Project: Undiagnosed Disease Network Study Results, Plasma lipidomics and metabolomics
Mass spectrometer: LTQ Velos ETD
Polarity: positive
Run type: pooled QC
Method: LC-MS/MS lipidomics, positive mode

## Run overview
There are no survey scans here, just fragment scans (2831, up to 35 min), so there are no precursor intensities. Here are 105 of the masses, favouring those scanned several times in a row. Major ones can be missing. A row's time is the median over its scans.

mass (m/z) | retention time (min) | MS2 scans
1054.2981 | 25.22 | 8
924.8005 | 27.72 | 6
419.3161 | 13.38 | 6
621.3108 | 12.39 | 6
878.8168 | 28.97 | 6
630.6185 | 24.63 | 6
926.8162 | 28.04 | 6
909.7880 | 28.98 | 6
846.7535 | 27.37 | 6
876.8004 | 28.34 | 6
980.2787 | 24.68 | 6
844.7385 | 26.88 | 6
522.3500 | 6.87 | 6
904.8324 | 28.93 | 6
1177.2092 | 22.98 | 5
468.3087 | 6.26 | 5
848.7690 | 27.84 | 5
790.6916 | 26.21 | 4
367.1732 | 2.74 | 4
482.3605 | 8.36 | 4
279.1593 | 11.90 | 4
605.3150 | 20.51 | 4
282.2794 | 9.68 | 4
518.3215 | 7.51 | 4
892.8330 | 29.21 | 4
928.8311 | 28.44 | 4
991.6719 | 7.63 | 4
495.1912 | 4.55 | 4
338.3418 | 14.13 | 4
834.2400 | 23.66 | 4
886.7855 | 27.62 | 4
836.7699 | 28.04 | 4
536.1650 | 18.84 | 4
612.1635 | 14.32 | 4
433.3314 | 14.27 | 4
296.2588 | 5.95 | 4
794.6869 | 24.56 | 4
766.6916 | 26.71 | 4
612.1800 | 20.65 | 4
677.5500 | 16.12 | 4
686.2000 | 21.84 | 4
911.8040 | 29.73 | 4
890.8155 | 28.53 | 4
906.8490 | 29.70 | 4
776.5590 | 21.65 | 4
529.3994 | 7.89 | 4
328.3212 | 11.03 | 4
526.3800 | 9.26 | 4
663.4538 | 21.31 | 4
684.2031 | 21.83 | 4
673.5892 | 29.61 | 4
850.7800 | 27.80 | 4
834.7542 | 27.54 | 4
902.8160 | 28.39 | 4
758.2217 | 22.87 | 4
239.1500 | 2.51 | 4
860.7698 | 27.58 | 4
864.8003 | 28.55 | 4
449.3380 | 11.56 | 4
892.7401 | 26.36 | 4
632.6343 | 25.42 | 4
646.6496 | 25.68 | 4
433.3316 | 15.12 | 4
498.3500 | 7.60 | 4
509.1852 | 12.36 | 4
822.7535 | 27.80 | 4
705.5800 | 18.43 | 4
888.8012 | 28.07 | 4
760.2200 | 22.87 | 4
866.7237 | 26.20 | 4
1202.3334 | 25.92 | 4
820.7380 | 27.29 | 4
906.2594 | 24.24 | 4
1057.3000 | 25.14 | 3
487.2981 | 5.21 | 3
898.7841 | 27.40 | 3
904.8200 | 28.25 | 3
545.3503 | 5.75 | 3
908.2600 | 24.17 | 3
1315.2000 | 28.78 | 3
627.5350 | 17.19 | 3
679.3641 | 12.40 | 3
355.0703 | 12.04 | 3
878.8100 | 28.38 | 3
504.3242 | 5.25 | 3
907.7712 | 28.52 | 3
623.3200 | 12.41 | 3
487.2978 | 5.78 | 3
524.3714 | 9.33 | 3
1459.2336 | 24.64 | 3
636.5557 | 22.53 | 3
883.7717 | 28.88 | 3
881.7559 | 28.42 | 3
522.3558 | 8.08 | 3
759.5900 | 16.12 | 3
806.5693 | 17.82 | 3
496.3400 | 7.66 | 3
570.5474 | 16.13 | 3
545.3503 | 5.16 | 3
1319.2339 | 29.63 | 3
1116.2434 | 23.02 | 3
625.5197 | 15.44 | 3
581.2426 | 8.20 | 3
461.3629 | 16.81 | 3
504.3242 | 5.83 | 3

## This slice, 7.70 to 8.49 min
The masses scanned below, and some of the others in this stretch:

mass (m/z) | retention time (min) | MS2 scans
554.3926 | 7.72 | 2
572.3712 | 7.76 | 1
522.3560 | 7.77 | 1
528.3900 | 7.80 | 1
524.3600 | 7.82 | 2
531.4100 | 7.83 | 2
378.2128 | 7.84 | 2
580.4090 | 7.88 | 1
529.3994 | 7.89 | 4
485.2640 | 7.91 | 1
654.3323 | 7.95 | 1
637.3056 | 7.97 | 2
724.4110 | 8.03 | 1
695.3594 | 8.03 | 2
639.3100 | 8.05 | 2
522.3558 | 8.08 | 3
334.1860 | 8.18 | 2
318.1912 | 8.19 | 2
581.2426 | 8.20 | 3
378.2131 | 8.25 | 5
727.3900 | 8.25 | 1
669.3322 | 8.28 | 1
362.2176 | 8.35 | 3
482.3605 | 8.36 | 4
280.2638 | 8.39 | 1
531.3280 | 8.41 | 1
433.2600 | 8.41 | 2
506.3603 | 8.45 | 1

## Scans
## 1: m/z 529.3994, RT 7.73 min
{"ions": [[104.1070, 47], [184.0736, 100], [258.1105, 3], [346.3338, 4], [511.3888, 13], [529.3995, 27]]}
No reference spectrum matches. Tentative formulas, best first: C32H53N2O4+ 0.80; C25H58N2O7P+ 0.18. The first would be C32H52N2O4 as [M+H]+. If C32H53N2O4+: assigned product ions: 511.3888 C32H51N2O3+, 104.1070 C5H14NO+. Precursor loses H2O to 511.3888.

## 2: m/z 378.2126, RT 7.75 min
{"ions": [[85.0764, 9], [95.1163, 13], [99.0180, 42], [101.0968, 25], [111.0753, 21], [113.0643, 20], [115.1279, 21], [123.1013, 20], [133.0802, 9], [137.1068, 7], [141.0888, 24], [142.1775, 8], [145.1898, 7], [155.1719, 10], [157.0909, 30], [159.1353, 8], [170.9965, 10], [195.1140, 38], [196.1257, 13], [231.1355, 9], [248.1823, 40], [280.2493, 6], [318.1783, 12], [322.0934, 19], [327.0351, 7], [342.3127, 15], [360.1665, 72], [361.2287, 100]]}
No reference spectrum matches. No confident formula. Fragments with one fitting formula: 137.1068 C8H13N2+, 101.0968 C6H13O+, 85.0764 C4H9N2+.

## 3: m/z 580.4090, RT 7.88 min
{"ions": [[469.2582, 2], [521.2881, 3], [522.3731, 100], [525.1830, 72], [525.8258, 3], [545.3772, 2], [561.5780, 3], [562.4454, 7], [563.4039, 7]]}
Ion formula probably C28H59N3O7P+. This scan alone may not settle the call.

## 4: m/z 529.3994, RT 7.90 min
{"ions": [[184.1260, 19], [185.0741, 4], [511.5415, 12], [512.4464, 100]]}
Ion formula probably C32H53N2O4+. This scan alone may not settle the call. Some main peaks are unassigned, so the spectrum may be mixed.

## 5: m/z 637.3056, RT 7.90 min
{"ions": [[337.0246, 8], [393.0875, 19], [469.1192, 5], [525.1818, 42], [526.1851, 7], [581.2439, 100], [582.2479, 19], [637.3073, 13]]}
Ion formula probably C33H51O8P2+. (p = 0.58).
Structure candidates for C33H50O8P2 [M+H]+, most likely first:
- 47% CC(C)(C)c1ccc(OP2(=O)OCC3(CO2)COP(=O)(Oc2ccc(C(C)(C)C)cc2C(C)(C)C)OC3)c(C(C)(C)C)c1
- 53% something else
Peak assignments:
- 637.3073 C33H51O8P2+ precursor
- 581.2439 C29H43O8P2+ (loss of C4H8)
- 525.1818 C25H35O8P2+
- 469.1192 C21H27O8P2+
- 393.0875 C15H23O8P2+

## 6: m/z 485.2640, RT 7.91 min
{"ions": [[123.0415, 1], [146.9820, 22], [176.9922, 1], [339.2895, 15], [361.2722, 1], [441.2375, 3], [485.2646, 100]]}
C23H43NaO7P+; most likely C23H43O7P as [M+Na]+. No structure assigned. (p = 0.95). Likely class: Glycerophospholipids.
Structure candidates for C23H43O7P [M+Na]+, most likely first:
- 17% CCCCCCCCC=CCCCCCCCC(=O)OCC(O)COP1(=O)OCCO1 (in silico)
- 3% C=COP(=O)(O)OCC(O)COC(=O)CCCCCCCC=CCCCCCCCC (in silico)
- 80% something else
Peak assignments:
- 485.2646 C23H43NaO7P+ precursor
- 441.2375 C21H39NaO6P+ (loss of C2H4O)
- 361.2722 C21H38NaO3+
- 339.2895 C21H39O3+
- 146.9820 C2H5NaO4P+

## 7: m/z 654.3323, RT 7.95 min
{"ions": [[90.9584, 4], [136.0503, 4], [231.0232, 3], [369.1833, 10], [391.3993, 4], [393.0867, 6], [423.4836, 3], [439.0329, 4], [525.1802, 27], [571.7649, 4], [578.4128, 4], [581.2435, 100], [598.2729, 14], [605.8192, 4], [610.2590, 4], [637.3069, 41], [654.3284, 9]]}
Ion formula probably C33H54NO8P2+. (p = 0.58).
Structure candidates for C33H50O8P2 [M+NH4]+, most likely first:
- 33% CC(C)(C)c1ccc(OP2(=O)OCC3(CO2)COP(=O)(Oc2ccc(C(C)(C)C)cc2C(C)(C)C)OC3)c(C(C)(C)C)c1
- 67% something else
Peak assignments:
- 654.3284 C33H54NO8P2+ precursor
- 637.3069 C33H51O8P2+ (loss of NH3)
- 581.2435 C29H43O8P2+ (loss of C4H11N)
- 525.1802 C25H35O8P2+
- 393.0867 C15H23O8P2+
- 369.1833 C19H30O5P+

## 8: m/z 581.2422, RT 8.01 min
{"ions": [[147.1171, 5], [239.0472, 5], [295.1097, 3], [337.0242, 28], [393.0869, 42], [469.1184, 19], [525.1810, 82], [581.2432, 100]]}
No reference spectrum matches. Tentative formulas, best first: C29H43O8P2+ 0.19; C23H42NaO15+ 0.10. Precursor loses C4H8 to 525.1810. Fragments with one fitting formula: 147.1171 C11H15+.

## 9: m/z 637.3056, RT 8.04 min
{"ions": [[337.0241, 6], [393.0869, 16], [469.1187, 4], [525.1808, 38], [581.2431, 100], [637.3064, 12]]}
Ion formula probably C33H51O8P2+. This ion alone may not settle the call. (p = 0.71).
Peak assignments:
- 637.3064 C33H51O8P2+ precursor
- 581.2431 C29H43O8P2+ (loss of C4H8)
- 525.1808 C25H35O8P2+
- 469.1187 C21H27O8P2+
- 393.0869 C15H23O8P2+
- 337.0241 C11H15O8P2+

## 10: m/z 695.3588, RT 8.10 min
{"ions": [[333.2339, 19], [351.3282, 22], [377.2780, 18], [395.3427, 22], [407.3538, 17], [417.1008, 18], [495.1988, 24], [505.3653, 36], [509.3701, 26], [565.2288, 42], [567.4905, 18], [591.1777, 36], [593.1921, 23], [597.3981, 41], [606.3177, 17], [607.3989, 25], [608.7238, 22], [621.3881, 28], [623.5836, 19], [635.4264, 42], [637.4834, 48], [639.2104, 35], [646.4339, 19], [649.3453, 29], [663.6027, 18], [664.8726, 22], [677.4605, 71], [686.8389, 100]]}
Ion formula probably C35H57N2O8P2+. This ion alone may not settle the call.

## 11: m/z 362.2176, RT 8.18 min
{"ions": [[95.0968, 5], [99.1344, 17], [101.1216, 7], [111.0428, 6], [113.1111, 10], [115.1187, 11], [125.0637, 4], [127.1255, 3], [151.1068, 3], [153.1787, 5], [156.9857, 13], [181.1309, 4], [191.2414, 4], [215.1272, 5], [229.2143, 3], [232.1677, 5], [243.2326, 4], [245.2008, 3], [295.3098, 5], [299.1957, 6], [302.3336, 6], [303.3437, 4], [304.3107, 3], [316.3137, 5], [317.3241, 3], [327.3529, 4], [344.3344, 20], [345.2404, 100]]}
The ion is C17H32NO7+. This scan alone may not settle the call. Some main peaks are unassigned, so the spectrum may be mixed.

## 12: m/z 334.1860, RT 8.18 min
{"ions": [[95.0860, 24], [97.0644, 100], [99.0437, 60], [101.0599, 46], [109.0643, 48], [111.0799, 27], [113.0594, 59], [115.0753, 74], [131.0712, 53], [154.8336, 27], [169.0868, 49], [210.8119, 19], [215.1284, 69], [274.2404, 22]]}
Ion formula probably C15H28NO7+. The call may need more than this one scan. (p = 0.82).
Peak assignments:
- 215.1284 C11H19O4+
- 169.0868 C9H13O3+
- 131.0712 C6H11O3+
- 115.0753 C6H11O2+
- 113.0594 C6H9O2+
- 111.0799 C7H11O+
- 109.0643 C7H9O+
- 101.0599 C5H9O2+
- 99.0437 C5H7O2+
- 97.0644 C6H9O+
- 95.0860 C7H11+

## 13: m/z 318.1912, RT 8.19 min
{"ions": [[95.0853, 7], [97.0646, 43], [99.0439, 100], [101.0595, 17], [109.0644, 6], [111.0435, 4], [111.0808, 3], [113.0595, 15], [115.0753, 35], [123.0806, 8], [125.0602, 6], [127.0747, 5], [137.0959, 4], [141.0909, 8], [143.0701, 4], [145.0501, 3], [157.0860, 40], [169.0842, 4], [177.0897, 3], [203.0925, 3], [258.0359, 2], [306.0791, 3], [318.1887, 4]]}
C15H28NO6+; most likely C15H24O6 as [M+NH4]+. No structure assigned. (p = 0.88).
Structure candidates for C15H24O6 [M+NH4]+, most likely first:
- 11% CC=COC1C(C2COC(C)(C)O2)OC2OC(C)(C)OC21
- 89% something else
Peak assignments:
- 318.1887 C15H28NO6+ precursor
- 157.0860 C8H13O3+
- 143.0701 C7H11O3+
- 141.0909 C8H13O2+
- 127.0747 C7H11O2+
- 125.0602 C7H9O2+
- 123.0806 C8H11O+
- 115.0753 C6H11O2+
- 113.0595 C6H9O2+
- 111.0435 C6H7O2+
- 109.0644 C7H9O+
- 101.0595 C5H9O2+
- 99.0439 C5H7O2+
- 97.0646 C6H9O+
- 95.0853 C7H11+

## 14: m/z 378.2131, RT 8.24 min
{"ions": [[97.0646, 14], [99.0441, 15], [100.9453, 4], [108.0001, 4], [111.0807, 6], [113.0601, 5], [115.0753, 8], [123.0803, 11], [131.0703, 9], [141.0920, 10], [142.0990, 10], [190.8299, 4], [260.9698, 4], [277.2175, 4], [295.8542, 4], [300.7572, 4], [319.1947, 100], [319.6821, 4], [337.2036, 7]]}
Ion formula probably C17H32NO8+. This scan alone may not settle the call.

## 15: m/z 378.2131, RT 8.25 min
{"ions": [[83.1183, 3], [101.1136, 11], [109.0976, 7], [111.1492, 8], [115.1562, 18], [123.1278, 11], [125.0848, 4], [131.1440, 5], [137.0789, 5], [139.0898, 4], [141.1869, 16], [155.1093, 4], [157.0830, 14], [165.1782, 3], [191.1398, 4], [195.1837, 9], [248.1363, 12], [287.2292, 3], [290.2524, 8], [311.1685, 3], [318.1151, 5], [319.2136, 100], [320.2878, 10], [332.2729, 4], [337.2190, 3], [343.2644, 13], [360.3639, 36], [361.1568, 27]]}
Ion formula probably C17H32NO8+. This scan alone may not settle the call.

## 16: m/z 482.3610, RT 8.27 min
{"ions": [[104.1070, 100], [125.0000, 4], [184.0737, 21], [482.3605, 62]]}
Probably LPC O-16:0, C24H52NO6P, as [M+H]+. (p = 0.84).
Peak assignments:
- 482.3605 C24H53NO6P+ precursor
- 184.0737 C5H15NO4P+
- 125.0000 C2H6O4P+
- 104.1070 C5H14NO+

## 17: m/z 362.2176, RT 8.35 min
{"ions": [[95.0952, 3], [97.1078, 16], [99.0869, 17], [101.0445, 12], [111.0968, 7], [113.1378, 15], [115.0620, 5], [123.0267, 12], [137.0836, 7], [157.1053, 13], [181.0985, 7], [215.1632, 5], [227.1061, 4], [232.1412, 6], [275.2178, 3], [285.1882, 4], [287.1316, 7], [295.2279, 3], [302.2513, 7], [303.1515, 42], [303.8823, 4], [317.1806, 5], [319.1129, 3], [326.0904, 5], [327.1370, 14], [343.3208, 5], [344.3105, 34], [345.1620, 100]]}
The ion is C17H32NO7+. This scan alone may not settle the call.

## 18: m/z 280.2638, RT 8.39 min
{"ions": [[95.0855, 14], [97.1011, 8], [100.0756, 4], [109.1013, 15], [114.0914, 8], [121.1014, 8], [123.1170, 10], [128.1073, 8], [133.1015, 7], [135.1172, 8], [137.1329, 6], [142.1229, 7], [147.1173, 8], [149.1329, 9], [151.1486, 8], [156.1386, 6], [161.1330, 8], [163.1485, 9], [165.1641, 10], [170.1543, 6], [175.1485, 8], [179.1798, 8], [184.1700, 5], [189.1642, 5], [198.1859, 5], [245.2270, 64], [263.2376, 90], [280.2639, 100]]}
The ion is C18H34NO+. (p = 1.00).
Peak assignments:
- 280.2639 C18H34NO+ precursor
- 263.2376 C18H31O+ (loss of NH3)
- 245.2270 C18H29+ (loss of H2O + NH3)
- 198.1859 C12H24NO+ (loss of C6H10)
- 184.1700 C11H22NO+ (loss of C7H12)
- 179.1798 C13H23+
- 170.1543 C10H20NO+
- 165.1641 C12H21+
- 163.1485 C12H19+
- 156.1386 C9H18NO+
- 151.1486 C11H19+
- 149.1329 C11H17+
- 147.1173 C11H15+
- 142.1229 C8H16NO+
- 137.1329 C10H17+
- 135.1172 C10H15+
- 133.1015 C10H13+
- 128.1073 C7H14NO+
- 123.1170 C9H15+
- 121.1014 C9H13+
- 114.0914 C6H12NO+
- 109.1013 C8H13+
- 100.0756 C5H10NO+
- 97.1011 C7H13+
- 95.0855 C7H11+

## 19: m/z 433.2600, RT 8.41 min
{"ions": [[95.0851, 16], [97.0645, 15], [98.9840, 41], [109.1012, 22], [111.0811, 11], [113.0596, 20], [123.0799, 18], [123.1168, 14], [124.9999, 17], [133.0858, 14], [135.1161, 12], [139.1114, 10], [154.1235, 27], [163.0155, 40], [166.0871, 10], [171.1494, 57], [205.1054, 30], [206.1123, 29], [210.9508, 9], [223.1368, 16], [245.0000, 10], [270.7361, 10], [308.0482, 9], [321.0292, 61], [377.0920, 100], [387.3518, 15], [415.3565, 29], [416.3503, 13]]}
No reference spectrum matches. No confident formula. Fragments with one fitting formula: 171.1494 C9H19N2O+, 166.0871 C9H12NO2+, 154.1235 C9H16NO+, 135.1161 C10H15+, 123.1168 C9H15+, 113.0596 C6H9O2+, 111.0811 C7H11O+, 109.1012 C8H13+, 95.0851 C7H11+.

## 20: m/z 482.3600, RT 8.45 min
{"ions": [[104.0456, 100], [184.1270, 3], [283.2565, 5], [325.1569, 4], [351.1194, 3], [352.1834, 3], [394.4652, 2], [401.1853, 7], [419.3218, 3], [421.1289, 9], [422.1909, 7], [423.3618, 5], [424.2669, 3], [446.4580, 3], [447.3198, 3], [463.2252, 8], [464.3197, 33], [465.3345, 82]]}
Ion formula probably C24H53NO6P+. This scan alone may not settle the call.

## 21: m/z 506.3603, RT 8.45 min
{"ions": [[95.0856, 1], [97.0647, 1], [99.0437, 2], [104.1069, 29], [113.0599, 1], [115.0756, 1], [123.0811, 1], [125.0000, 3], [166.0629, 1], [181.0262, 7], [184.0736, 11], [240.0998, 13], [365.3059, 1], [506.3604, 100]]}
[M+H]+ of LPC O-18:2, C26H52NO6P. (p = 0.92).
Peak assignments:
- 506.3604 C26H53NO6P+ precursor
- 240.0998 C8H19NO5P+
- 184.0736 C5H15NO4P+
- 181.0262 C5H10O5P+
- 125.0000 C2H6O4P+
- 104.1069 C5H14NO+
- 99.0437 C5H7O2+
- 97.0647 C6H9O+

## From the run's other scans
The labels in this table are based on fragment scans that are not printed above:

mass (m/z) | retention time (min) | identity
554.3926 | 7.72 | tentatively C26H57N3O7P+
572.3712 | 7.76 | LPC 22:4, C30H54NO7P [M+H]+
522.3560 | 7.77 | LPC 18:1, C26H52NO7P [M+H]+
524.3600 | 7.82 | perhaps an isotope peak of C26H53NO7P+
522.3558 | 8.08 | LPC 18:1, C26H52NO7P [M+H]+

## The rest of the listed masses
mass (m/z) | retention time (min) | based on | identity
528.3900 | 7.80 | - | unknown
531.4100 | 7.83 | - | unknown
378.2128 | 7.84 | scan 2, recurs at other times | unknown (perhaps background, or a peak's tail)
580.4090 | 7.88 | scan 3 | tentatively C28H59N3O7P+
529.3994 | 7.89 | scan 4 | tentatively C32H53N2O4+ (the spectrum may be mixed)
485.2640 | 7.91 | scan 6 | probably C23H43O7P [M+Na]+
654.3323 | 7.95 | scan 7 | tentatively C33H54NO8P2+
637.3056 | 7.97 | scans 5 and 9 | tentatively C33H51O8P2+
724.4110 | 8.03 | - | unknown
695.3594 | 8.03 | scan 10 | tentatively C35H57N2O8P2+
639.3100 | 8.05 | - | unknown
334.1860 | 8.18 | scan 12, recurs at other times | tentatively C15H28NO7+ (perhaps background, or a peak's tail)
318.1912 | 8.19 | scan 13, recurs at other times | probably C15H24O6 [M+NH4]+ (perhaps background, or a peak's tail)
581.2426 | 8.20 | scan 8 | unknown
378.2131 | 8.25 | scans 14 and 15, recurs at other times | tentatively C17H32NO8+ (perhaps background, or a peak's tail)
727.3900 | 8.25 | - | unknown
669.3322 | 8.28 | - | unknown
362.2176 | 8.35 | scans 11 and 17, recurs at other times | probably C17H32NO7+ (the spectrum may be mixed) (perhaps background, or a peak's tail)
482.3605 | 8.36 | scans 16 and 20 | likely LPC O-16:0, C24H52NO6P [M+H]+
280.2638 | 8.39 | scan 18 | C18H34NO+
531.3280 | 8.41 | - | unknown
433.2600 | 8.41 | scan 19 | unknown
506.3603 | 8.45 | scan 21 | LPC O-18:2, C26H52NO6P [M+H]+